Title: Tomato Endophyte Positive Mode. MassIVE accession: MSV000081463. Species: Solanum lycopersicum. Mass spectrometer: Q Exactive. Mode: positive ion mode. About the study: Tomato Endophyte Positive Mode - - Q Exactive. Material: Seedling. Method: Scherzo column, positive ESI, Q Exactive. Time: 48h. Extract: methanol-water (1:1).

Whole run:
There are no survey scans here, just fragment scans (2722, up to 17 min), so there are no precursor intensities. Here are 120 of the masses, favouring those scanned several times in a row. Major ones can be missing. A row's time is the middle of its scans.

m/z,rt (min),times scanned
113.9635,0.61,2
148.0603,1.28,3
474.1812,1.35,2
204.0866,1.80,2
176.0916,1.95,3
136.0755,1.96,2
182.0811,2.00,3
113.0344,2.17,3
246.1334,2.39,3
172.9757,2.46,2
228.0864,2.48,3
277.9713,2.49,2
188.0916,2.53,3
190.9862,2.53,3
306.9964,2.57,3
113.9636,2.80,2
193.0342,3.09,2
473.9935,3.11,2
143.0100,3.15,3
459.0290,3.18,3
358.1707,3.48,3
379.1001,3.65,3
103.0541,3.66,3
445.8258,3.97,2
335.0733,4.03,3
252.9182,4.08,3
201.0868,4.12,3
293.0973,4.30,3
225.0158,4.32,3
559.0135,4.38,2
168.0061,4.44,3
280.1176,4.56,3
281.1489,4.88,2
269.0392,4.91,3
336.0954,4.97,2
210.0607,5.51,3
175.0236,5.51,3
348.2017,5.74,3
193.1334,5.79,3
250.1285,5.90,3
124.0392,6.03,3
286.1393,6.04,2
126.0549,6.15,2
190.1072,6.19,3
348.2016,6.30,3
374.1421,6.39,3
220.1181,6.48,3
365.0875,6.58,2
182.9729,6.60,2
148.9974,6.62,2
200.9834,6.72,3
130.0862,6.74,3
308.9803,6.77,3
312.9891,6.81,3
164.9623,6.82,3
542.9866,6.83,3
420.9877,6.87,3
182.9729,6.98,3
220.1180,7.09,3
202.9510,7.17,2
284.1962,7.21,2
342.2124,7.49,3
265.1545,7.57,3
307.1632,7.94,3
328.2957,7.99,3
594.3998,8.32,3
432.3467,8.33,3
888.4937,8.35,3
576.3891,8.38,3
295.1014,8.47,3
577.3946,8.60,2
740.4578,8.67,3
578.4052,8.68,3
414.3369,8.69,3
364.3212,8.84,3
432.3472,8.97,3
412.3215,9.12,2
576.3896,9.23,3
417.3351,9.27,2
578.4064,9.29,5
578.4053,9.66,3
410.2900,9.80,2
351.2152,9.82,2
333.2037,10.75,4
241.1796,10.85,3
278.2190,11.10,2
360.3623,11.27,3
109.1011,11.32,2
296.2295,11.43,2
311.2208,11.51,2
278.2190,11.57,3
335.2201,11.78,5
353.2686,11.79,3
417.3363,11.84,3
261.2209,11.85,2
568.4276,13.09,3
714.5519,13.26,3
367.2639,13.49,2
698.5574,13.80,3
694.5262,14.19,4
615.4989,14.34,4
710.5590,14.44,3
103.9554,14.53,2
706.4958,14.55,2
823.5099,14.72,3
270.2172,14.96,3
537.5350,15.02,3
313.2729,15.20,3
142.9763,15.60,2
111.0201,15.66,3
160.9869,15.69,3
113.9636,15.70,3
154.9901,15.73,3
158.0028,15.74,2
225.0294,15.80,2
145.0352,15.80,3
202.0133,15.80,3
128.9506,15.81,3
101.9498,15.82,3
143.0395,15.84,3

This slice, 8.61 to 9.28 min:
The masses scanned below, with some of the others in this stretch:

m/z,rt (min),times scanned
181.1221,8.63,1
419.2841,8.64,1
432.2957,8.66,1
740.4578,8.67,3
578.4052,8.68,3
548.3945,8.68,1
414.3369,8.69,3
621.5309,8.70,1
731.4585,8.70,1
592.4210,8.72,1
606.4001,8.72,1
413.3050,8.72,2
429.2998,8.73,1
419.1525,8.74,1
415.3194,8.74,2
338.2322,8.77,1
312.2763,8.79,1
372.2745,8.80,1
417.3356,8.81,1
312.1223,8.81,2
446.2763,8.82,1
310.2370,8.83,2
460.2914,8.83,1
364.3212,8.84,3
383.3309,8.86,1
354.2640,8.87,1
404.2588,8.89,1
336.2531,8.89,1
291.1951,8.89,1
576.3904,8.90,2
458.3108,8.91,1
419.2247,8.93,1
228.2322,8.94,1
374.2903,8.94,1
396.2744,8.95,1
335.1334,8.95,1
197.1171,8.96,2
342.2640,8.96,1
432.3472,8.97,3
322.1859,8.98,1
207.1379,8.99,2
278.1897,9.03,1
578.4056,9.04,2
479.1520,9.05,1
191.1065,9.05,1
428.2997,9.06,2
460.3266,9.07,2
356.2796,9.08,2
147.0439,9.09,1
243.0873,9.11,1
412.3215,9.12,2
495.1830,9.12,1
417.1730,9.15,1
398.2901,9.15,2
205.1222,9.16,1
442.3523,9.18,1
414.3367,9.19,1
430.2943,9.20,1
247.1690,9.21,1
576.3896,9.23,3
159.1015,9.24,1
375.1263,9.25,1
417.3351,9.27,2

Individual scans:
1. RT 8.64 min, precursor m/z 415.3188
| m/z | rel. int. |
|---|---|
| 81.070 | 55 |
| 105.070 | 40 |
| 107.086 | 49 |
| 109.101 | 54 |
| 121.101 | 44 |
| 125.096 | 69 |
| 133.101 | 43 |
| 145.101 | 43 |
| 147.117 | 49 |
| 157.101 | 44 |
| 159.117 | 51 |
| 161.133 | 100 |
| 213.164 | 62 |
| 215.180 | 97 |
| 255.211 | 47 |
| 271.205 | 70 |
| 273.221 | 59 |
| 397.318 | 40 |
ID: Small ions: 161.133 C12H17+, 159.117 C12H15+, 157.101 C12H13+, 147.117 C11H15+, 145.101 C11H13+, 133.101 C10H13+, 125.096 C8H13O+, 121.101 C9H13+, 109.101 C8H13+, 107.086 C8H11+, 105.070 C8H9+, 81.070 C6H9+. No formula scored well. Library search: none.

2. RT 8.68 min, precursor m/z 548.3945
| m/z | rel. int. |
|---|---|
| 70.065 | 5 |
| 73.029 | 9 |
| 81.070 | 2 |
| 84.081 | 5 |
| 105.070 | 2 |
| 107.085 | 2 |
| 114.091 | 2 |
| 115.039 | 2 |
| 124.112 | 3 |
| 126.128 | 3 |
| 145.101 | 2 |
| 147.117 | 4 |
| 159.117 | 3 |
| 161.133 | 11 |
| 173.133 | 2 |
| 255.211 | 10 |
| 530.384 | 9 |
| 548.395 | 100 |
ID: Ion formula C32H54NO6+; adduct and structure open. Confidence 1.00. Class: Steroids and steroid derivatives.
Peak formulas, by exact mass:
548.395 C32H54NO6+ precursor
530.384 C32H52NO5+ (H2O lost)
255.211 C19H27+
173.133 C13H17+
161.133 C12H17+
159.117 C12H15+
147.117 C11H15+
145.101 C11H13+
126.128 C8H16N+
124.112 C8H14N+
115.039 C5H7O3+
114.091 C6H12NO+
107.085 C8H11+
105.070 C8H9+
84.081 C5H10N+
81.070 C6H9+
73.029 C3H5O2+
70.065 C4H8N+

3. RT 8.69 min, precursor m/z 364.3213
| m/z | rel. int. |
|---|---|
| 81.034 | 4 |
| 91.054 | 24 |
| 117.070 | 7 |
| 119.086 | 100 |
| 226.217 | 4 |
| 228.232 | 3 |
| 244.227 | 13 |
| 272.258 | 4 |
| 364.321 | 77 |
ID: Ion formula C23H42NO2+; adduct and structure open. Confidence 1.00. Class: Benzene and substituted derivatives.
Peak formulas, by exact mass:
364.321 C23H42NO2+ precursor
272.258 C16H34NO2+ (C7H8 lost)
244.227 C14H30NO2+ (C9H12 lost)
119.086 C9H11+
117.070 C9H9+
91.054 C7H7+

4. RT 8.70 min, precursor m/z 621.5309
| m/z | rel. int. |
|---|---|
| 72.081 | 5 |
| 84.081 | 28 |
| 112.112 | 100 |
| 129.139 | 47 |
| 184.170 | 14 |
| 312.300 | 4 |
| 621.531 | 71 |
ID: Ion formula C36H69N4O4+; adduct and structure open. Confidence 0.97.
Peak formulas, by exact mass:
621.531 C36H69N4O4+ precursor
184.170 C11H22NO+
129.139 C7H17N2+
112.112 C7H14N+
84.081 C5H10N+
72.081 C4H10N+

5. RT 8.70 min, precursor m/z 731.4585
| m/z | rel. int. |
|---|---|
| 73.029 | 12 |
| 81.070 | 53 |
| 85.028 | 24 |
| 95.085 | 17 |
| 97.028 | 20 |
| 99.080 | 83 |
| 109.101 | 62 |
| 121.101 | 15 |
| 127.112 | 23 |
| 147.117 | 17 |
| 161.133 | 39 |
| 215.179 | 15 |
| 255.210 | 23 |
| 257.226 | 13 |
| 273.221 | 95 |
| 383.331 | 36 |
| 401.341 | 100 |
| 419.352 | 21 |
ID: C38H67O13+; most likely C38H66O13 as [M+H]+. No structure assigned. Confidence 0.98. Class: Steroids and steroid derivatives.
Peak formulas, by exact mass:
419.352 C27H47O3+
401.341 C27H45O2+
383.331 C27H43O+
273.221 C19H29O+
257.226 C19H29+
255.210 C19H27+
215.179 C16H23+
161.133 C12H17+
147.117 C11H15+
127.112 C8H15O+
121.101 C9H13+
109.101 C8H13+
99.080 C6H11O+
97.028 C5H5O2+
95.085 C7H11+
85.028 C4H5O2+
81.070 C6H9+
73.029 C3H5O2+

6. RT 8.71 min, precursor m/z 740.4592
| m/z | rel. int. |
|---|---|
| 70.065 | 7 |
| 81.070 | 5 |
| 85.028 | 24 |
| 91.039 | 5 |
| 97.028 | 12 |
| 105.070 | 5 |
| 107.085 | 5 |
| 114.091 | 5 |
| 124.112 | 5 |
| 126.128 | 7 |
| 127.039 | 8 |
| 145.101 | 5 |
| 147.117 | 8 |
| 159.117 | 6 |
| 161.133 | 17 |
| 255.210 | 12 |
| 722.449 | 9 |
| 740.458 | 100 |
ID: C39H66NO12+; most likely C39H65NO12 as [M+H]+. No structure assigned. Confidence 0.99. Class: Steroids and steroid derivatives.
Peak formulas, by exact mass:
740.458 C39H66NO12+ precursor
722.449 C39H64NO11+ (H2O lost)
255.210 C19H27+
161.133 C12H17+
159.117 C12H15+
147.117 C11H15+
145.101 C11H13+
127.039 C6H7O3+
126.128 C8H16N+
124.112 C8H14N+
114.091 C6H12NO+
107.085 C8H11+
105.070 C8H9+
97.028 C5H5O2+
91.039 C3H7O3+
85.028 C4H5O2+
81.070 C6H9+
70.065 C4H8N+

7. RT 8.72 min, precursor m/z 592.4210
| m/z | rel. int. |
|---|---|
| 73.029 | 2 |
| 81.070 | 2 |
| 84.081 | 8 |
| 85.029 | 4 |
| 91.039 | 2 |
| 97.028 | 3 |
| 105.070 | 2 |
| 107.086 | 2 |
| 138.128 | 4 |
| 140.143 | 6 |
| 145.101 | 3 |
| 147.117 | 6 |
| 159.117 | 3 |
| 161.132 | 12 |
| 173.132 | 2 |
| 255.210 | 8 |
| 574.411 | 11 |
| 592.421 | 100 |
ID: C34H58NO7+; most likely C34H57NO7 as [M+H]+. No structure assigned. Confidence 0.91. Class: Steroids and steroid derivatives.
Peak formulas, by exact mass:
592.421 C34H58NO7+ precursor
574.411 C34H56NO6+ (H2O lost)
255.210 C19H27+
173.132 C13H17+
161.132 C12H17+
159.117 C12H15+
147.117 C11H15+
145.101 C11H13+
140.143 C9H18N+
138.128 C9H16N+
107.086 C8H11+
105.070 C8H9+
97.028 C5H5O2+
91.039 C3H7O3+
85.029 C4H5O2+
84.081 C5H10N+
81.070 C6H9+
73.029 C3H5O2+
Chance of each structure for C34H57NO7 [M+H]+:
CC1CCC2(OC3CC4C5CCC6CC(OC7OC(CO)C(O)C(O)C7O)CCC6(C)C5CCC4(C)C3C2C)N(C)C1 (in silico) 0.17
other 0.83

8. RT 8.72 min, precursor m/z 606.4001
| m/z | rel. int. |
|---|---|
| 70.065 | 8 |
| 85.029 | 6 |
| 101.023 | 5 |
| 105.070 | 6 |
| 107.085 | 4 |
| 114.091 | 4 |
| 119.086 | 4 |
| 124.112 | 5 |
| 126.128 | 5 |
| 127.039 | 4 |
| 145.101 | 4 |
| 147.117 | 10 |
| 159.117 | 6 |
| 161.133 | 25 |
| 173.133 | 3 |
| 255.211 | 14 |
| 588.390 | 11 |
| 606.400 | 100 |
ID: Ion formula C34H56NO8+; adduct and structure open. Confidence 0.93. Class: Steroids and steroid derivatives.
Peak formulas, by exact mass:
606.400 C34H56NO8+ precursor
588.390 C34H54NO7+ (H2O lost)
255.211 C19H27+
173.133 C13H17+
161.133 C12H17+
159.117 C12H15+
147.117 C11H15+
145.101 C11H13+
127.039 C6H7O3+
126.128 C8H16N+
124.112 C8H14N+
119.086 C9H11+
114.091 C6H12NO+
107.085 C8H11+
105.070 C8H9+
101.023 C4H5O3+
85.029 C4H5O2+
70.065 C4H8N+

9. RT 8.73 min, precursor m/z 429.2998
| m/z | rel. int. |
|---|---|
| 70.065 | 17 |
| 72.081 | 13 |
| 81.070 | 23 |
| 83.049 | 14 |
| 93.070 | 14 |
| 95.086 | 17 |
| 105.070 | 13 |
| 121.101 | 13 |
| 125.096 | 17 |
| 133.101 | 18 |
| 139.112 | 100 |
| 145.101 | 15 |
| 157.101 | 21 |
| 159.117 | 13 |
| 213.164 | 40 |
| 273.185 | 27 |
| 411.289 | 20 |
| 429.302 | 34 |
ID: Precursor ion composition C27H41O4+; no structure assigned.
Peak formulas, by exact mass:
429.302 C27H41O4+ precursor
411.289 C27H39O3+ (H2O lost)
273.185 C18H25O2+ (C9H16O2 lost)
213.164 C16H21+
159.117 C12H15+
157.101 C12H13+
145.101 C11H13+
139.112 C9H15O+
133.101 C10H13+
125.096 C8H13O+
121.101 C9H13+
105.070 C8H9+
95.086 C7H11+
93.070 C7H9+
83.049 C5H7O+
81.070 C6H9+

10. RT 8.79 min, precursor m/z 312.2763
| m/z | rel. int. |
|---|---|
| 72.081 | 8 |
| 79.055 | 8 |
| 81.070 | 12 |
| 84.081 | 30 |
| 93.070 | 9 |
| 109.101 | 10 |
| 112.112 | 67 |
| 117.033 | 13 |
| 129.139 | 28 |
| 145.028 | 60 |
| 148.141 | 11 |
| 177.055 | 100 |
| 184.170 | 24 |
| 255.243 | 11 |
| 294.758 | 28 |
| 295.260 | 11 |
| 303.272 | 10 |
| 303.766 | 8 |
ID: Small ions: 129.139 C7H17N2+, 112.112 C7H14N+, 109.101 C8H13+, 93.070 C7H9+, 84.081 C5H10N+, 81.070 C6H9+, 79.055 C6H7+, 72.081 C4H10N+. No formula scored well. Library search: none.

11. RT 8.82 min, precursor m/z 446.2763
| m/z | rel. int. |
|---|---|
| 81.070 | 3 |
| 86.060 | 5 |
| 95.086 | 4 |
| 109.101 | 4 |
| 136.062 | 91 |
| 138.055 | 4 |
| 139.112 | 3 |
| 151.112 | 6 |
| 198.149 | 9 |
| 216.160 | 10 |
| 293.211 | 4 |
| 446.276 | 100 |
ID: Small ions: 151.112 C10H15O+, 136.062 C5H6N5+, 86.060 C4H8NO+. Formula candidates: C23H36N5O4+ 0.14. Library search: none.

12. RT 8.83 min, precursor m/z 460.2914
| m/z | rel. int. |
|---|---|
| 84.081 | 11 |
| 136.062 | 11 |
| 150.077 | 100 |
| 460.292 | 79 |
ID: Small ions: 150.077 C6H8N5+, 136.062 C5H6N5+, 84.081 C5H10N+. Formula candidates: C24H38N5O4+ 0.23. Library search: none.

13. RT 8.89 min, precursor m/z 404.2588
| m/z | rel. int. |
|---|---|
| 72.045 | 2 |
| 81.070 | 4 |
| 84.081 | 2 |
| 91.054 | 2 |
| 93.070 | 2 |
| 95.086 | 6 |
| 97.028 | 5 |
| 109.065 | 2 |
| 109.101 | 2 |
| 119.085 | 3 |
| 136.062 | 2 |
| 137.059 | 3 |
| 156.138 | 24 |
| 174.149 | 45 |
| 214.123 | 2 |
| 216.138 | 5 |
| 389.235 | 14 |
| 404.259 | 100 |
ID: Formula candidates: C27H34NO2+ 0.71. Assuming C27H34NO2+: assigned product ions: 216.138 C14H18NO+, 214.123 C14H16NO+, 174.149 C9H20NO2+, 156.138 C9H18NO+, 137.059 C8H9O2+, 119.085 C9H11+, 109.101 C8H13+, 109.065 C7H9O+, 97.028 C5H5O2+, 95.086 C7H11+, 93.070 C7H9+, 91.054 C7H7+, 84.081 C5H10N+, 81.070 C6H9+, 72.045 C3H6NO+. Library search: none.

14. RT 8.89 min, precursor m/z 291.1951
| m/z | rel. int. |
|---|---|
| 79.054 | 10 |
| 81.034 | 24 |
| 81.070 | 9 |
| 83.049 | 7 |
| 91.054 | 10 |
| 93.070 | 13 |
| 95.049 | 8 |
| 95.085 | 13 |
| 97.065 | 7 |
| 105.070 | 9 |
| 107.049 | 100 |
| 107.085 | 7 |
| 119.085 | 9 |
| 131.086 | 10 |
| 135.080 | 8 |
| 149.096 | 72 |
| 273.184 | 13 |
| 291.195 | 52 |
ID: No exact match. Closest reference: FA 18:3;O ([M+H-H2O]+ 277.2162), shifted by +13.9793 (+O -H2). Ion formula C18H27O3+. Most simply CH2 oxidized to a carbonyl, position undetermined. The formula is firmer than the structure.
Peak formulas, by exact mass:
291.195 C18H27O3+ precursor
273.184 C18H25O2+ (H2O lost)
149.096 C10H13O+ (C8H14O2 lost)
135.080 C9H11O+ (C9H16O2 lost)
131.086 C10H11+ (C8H16O3 lost)
119.085 C9H11+ (C9H16O3 lost)
107.085 C8H11+ (C10H16O3 lost)
107.049 C7H7O+ (C11H20O2 lost)
105.070 C8H9+ (C10H18O3 lost)
97.065 C6H9O+ (C12H18O2 lost)
95.085 C7H11+ (C11H16O3 lost)
95.049 C6H7O+ (C12H20O2 lost)
93.070 C7H9+ (C11H18O3 lost)
91.054 C7H7+
83.049 C5H7O+
81.070 C6H9+
81.034 C5H5O+
79.054 C6H7+

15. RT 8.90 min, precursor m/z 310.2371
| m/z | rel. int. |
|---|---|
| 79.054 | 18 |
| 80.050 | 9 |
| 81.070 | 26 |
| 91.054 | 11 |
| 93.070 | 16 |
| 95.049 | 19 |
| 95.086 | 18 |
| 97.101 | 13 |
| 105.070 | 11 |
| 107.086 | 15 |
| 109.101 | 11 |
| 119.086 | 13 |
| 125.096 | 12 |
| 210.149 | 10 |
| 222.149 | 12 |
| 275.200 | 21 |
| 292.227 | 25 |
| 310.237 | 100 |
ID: Ion formula C18H32NO3+; adduct and structure open. Confidence 0.98.
Peak formulas, by exact mass:
310.237 C18H32NO3+ precursor
292.227 C18H30NO2+ (H2O lost)
275.200 C18H27O2+ (H2O + NH3 lost)
222.149 C13H20NO2+ (C5H12O lost)
210.149 C12H20NO2+ (C6H12O lost)
125.096 C8H13O+ (C10H19NO2 lost)
119.086 C9H11+ (C9H21NO3 lost)
109.101 C8H13+
107.086 C8H11+
105.070 C8H9+
97.101 C7H13+
95.086 C7H11+
95.049 C6H7O+
93.070 C7H9+
91.054 C7H7+
81.070 C6H9+
80.050 C5H6N+
79.054 C6H7+

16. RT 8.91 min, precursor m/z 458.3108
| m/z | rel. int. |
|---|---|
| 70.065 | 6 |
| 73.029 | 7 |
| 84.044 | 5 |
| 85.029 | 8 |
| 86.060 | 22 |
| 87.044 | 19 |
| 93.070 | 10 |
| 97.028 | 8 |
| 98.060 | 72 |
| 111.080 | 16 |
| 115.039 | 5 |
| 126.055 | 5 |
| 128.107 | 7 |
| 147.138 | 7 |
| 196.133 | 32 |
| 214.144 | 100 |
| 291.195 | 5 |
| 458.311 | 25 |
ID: Best ion formula, uncertain: C24H44NO7+. Confidence 0.52.
Peak formulas, by exact mass:
458.311 C24H44NO7+ precursor
214.144 C11H20NO3+
196.133 C11H18NO2+
147.138 C8H19O2+
128.107 C7H14NO+
126.055 C6H8NO2+
115.039 C5H7O3+
111.080 C7H11O+
98.060 C5H8NO+
97.028 C5H5O2+
93.070 C7H9+
87.044 C4H7O2+
86.060 C4H8NO+
85.029 C4H5O2+
84.044 C4H6NO+
73.029 C3H5O2+
70.065 C4H8N+

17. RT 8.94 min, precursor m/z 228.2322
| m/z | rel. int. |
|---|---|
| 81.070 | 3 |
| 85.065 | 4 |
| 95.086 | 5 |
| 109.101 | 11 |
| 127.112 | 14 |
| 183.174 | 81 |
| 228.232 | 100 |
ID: Ion formula C14H30NO+; adduct and structure open. May be an in-source fragment. Confidence 1.00.
Peak formulas, by exact mass:
228.232 C14H30NO+ precursor
183.174 C12H23O+ (C2H7N lost)
127.112 C8H15O+ (C6H15N lost)
109.101 C8H13+
95.086 C7H11+
85.065 C5H9O+ (C9H21N lost)

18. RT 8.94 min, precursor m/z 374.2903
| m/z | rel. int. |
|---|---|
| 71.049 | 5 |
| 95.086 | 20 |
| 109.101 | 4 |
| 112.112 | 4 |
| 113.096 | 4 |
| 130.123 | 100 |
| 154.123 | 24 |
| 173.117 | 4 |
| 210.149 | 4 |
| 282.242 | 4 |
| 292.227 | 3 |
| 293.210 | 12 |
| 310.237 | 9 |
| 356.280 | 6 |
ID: C20H40NO5+; most likely C20H39NO5 as [M+H]+. No structure assigned. Confidence 0.91.
Peak formulas, by exact mass:
356.280 C20H38NO4+ (H2O lost)
310.237 C18H32NO3+
293.210 C18H29O3+
154.123 C9H16NO+
130.123 C7H16NO+
113.096 C7H13O+
112.112 C7H14N+
109.101 C8H13+
95.086 C7H11+
71.049 C4H7O+

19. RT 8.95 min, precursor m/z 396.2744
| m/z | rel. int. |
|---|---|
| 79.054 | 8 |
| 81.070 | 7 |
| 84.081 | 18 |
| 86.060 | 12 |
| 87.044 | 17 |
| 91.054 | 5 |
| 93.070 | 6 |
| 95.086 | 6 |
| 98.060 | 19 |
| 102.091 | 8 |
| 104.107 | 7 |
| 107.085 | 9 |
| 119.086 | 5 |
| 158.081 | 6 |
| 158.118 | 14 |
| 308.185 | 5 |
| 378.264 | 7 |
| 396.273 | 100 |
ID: Best ion formula, uncertain: C22H38NO5+. Confidence 0.78.
Peak formulas, by exact mass:
396.273 C22H38NO5+ precursor
378.264 C22H36NO4+ (H2O lost)
308.185 C17H26NO4+ (C5H12O lost)
158.118 C8H16NO2+
158.081 C7H12NO3+
119.086 C9H11+
107.085 C8H11+
104.107 C5H14NO+
102.091 C5H12NO+
98.060 C5H8NO+
95.086 C7H11+
93.070 C7H9+
91.054 C7H7+
87.044 C4H7O2+
86.060 C4H8NO+
84.081 C5H10N+
81.070 C6H9+
79.054 C6H7+

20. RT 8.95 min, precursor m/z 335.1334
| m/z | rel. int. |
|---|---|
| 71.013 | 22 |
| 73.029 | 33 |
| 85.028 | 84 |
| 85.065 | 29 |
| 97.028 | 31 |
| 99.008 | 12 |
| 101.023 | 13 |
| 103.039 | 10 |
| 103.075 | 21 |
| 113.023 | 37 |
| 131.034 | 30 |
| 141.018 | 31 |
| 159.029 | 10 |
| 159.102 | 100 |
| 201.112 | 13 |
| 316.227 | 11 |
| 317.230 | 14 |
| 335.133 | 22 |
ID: Ion formula C14H23O9+; adduct and structure open. Confidence 0.98.
Peak formulas, by exact mass:
335.133 C14H23O9+ precursor
201.112 C10H17O4+ (C4H6O5 lost)
159.102 C8H15O3+ (C6H8O6 lost)
159.029 C6H7O5+ (C8H16O4 lost)
141.018 C6H5O4+ (C8H18O5 lost)
131.034 C5H7O4+
113.023 C5H5O3+
103.075 C5H11O2+
103.039 C4H7O3+
101.023 C4H5O3+
99.008 C4H3O3+
97.028 C5H5O2+
85.065 C5H9O+
85.028 C4H5O2+
73.029 C3H5O2+
71.013 C3H3O2+

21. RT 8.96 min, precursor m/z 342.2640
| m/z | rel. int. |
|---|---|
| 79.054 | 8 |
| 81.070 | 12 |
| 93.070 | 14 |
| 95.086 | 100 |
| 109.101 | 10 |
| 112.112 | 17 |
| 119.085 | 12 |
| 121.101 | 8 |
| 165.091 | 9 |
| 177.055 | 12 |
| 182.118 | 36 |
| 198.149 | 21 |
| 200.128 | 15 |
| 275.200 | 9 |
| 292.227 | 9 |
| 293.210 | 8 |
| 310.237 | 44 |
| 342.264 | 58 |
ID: Best ion formula, uncertain: C19H36NO4+. This ion alone may not settle the call. Confidence 0.87.
Peak formulas, by exact mass:
342.264 C19H36NO4+ precursor
310.237 C18H32NO3+ (CH4O lost)
293.210 C18H29O3+
292.227 C18H30NO2+
275.200 C18H27O2+
200.128 C10H18NO3+ (C9H18O lost)
198.149 C11H20NO2+ (C8H16O2 lost)
182.118 C10H16NO2+ (C9H20O2 lost)
165.091 C10H13O2+
121.101 C9H13+
119.085 C9H11+
112.112 C7H14N+
109.101 C8H13+
95.086 C7H11+
93.070 C7H9+
81.070 C6H9+
79.054 C6H7+

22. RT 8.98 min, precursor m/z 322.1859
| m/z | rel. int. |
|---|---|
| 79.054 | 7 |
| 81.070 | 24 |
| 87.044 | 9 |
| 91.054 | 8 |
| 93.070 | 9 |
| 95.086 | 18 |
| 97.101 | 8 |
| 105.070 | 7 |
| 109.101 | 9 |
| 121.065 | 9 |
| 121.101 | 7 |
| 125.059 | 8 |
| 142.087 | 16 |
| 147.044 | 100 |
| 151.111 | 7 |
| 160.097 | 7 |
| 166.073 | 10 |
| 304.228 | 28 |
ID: Best ion formula, uncertain: C14H28NO7+. The call may need more than this one scan. Confidence 0.67.
Peak formulas, by exact mass:
160.097 C7H14NO3+ (C7H14O4 lost)
151.111 C10H15O+
147.044 C9H7O2+
125.059 C7H9O2+
121.101 C9H13+
121.065 C8H9O+
109.101 C8H13+
105.070 C8H9+
97.101 C7H13+
95.086 C7H11+
93.070 C7H9+
91.054 C7H7+
87.044 C4H7O2+
81.070 C6H9+
79.054 C6H7+

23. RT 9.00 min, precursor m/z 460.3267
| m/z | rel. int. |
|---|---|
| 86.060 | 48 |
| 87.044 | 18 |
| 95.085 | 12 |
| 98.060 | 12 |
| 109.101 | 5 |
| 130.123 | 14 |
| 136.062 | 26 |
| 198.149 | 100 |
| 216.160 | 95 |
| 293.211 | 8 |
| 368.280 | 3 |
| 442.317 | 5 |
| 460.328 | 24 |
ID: Best ion formula, uncertain: C24H46NO7+. Confidence 0.89.
Peak formulas, by exact mass:
460.328 C24H46NO7+ precursor
442.317 C24H44NO6+ (H2O lost)
216.160 C11H22NO3+
198.149 C11H20NO2+
130.123 C7H16NO+
109.101 C8H13+
98.060 C5H8NO+
95.085 C7H11+
87.044 C4H7O2+
86.060 C4H8NO+

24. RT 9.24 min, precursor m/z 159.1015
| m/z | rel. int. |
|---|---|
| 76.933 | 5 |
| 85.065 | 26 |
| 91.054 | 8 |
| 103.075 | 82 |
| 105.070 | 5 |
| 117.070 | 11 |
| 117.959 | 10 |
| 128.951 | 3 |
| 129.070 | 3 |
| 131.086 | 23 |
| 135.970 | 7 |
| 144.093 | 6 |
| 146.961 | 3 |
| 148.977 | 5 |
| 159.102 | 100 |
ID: C8H15O3+; most likely C8H14O3 as [M+H]+. No structure assigned. Confidence 0.72.
Peak formulas, by exact mass:
159.102 C8H15O3+ precursor
105.070 C8H9+ (3 H2O lost)
103.075 C5H11O2+ (C3H4O lost)
91.054 C7H7+
85.065 C5H9O+ (C3H6O2 lost)
Chance of each structure for C8H14O3 [M+H]+:
oxolan-2-ylmethyl propanoate, CCC(=O)OCC1CCCO1 0.34
3-oxopropyl 3-methylbutanoate, CC(C)CC(=O)OCCC=O 0.21
other 0.45

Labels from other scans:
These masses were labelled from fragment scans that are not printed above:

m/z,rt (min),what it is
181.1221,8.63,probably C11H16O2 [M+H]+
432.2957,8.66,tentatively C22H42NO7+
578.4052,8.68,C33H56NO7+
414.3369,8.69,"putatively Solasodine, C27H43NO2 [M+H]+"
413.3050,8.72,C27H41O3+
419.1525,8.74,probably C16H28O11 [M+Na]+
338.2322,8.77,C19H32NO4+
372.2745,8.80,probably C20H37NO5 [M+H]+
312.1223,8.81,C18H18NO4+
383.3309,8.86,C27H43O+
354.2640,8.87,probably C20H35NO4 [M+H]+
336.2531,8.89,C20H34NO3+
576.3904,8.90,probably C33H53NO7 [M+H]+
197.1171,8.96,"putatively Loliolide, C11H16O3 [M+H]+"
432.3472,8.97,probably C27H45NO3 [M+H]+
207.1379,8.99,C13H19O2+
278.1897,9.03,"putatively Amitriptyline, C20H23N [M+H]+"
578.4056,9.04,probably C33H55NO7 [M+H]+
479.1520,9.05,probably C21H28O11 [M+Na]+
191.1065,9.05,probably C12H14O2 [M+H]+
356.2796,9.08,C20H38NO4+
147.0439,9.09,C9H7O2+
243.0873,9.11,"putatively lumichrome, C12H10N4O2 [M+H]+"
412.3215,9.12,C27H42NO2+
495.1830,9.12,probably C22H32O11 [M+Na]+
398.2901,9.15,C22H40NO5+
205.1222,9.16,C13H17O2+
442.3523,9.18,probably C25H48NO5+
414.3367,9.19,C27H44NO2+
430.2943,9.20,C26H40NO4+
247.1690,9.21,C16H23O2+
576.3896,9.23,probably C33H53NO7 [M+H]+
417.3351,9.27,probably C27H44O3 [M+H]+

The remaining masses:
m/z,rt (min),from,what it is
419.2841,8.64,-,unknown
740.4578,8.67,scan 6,probably C39H65NO12 [M+H]+
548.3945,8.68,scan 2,C32H54NO6+
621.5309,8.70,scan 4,C36H69N4O4+
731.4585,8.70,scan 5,probably C38H66O13 [M+H]+
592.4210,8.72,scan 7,probably C34H57NO7 [M+H]+
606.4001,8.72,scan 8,C34H56NO8+
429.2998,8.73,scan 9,C27H41O4+
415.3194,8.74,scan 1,unknown
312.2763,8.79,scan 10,unknown
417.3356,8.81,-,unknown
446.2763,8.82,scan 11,unknown
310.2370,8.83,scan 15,C18H32NO3+
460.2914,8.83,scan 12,unknown
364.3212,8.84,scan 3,C23H42NO2+
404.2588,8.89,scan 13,unknown
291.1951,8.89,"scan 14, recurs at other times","C18H27O3+ (perhaps background, or a peak's tail)"
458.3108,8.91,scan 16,tentatively C24H44NO7+
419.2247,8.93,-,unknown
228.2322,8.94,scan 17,C14H30NO+
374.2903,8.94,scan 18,probably C20H39NO5 [M+H]+
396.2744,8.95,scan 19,tentatively C22H38NO5+
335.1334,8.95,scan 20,C14H23O9+
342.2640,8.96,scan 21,tentatively C19H36NO4+
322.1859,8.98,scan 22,tentatively C14H28NO7+
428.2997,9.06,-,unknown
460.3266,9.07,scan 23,tentatively C24H46NO7+
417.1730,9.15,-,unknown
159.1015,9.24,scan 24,probably C8H14O3 [M+H]+
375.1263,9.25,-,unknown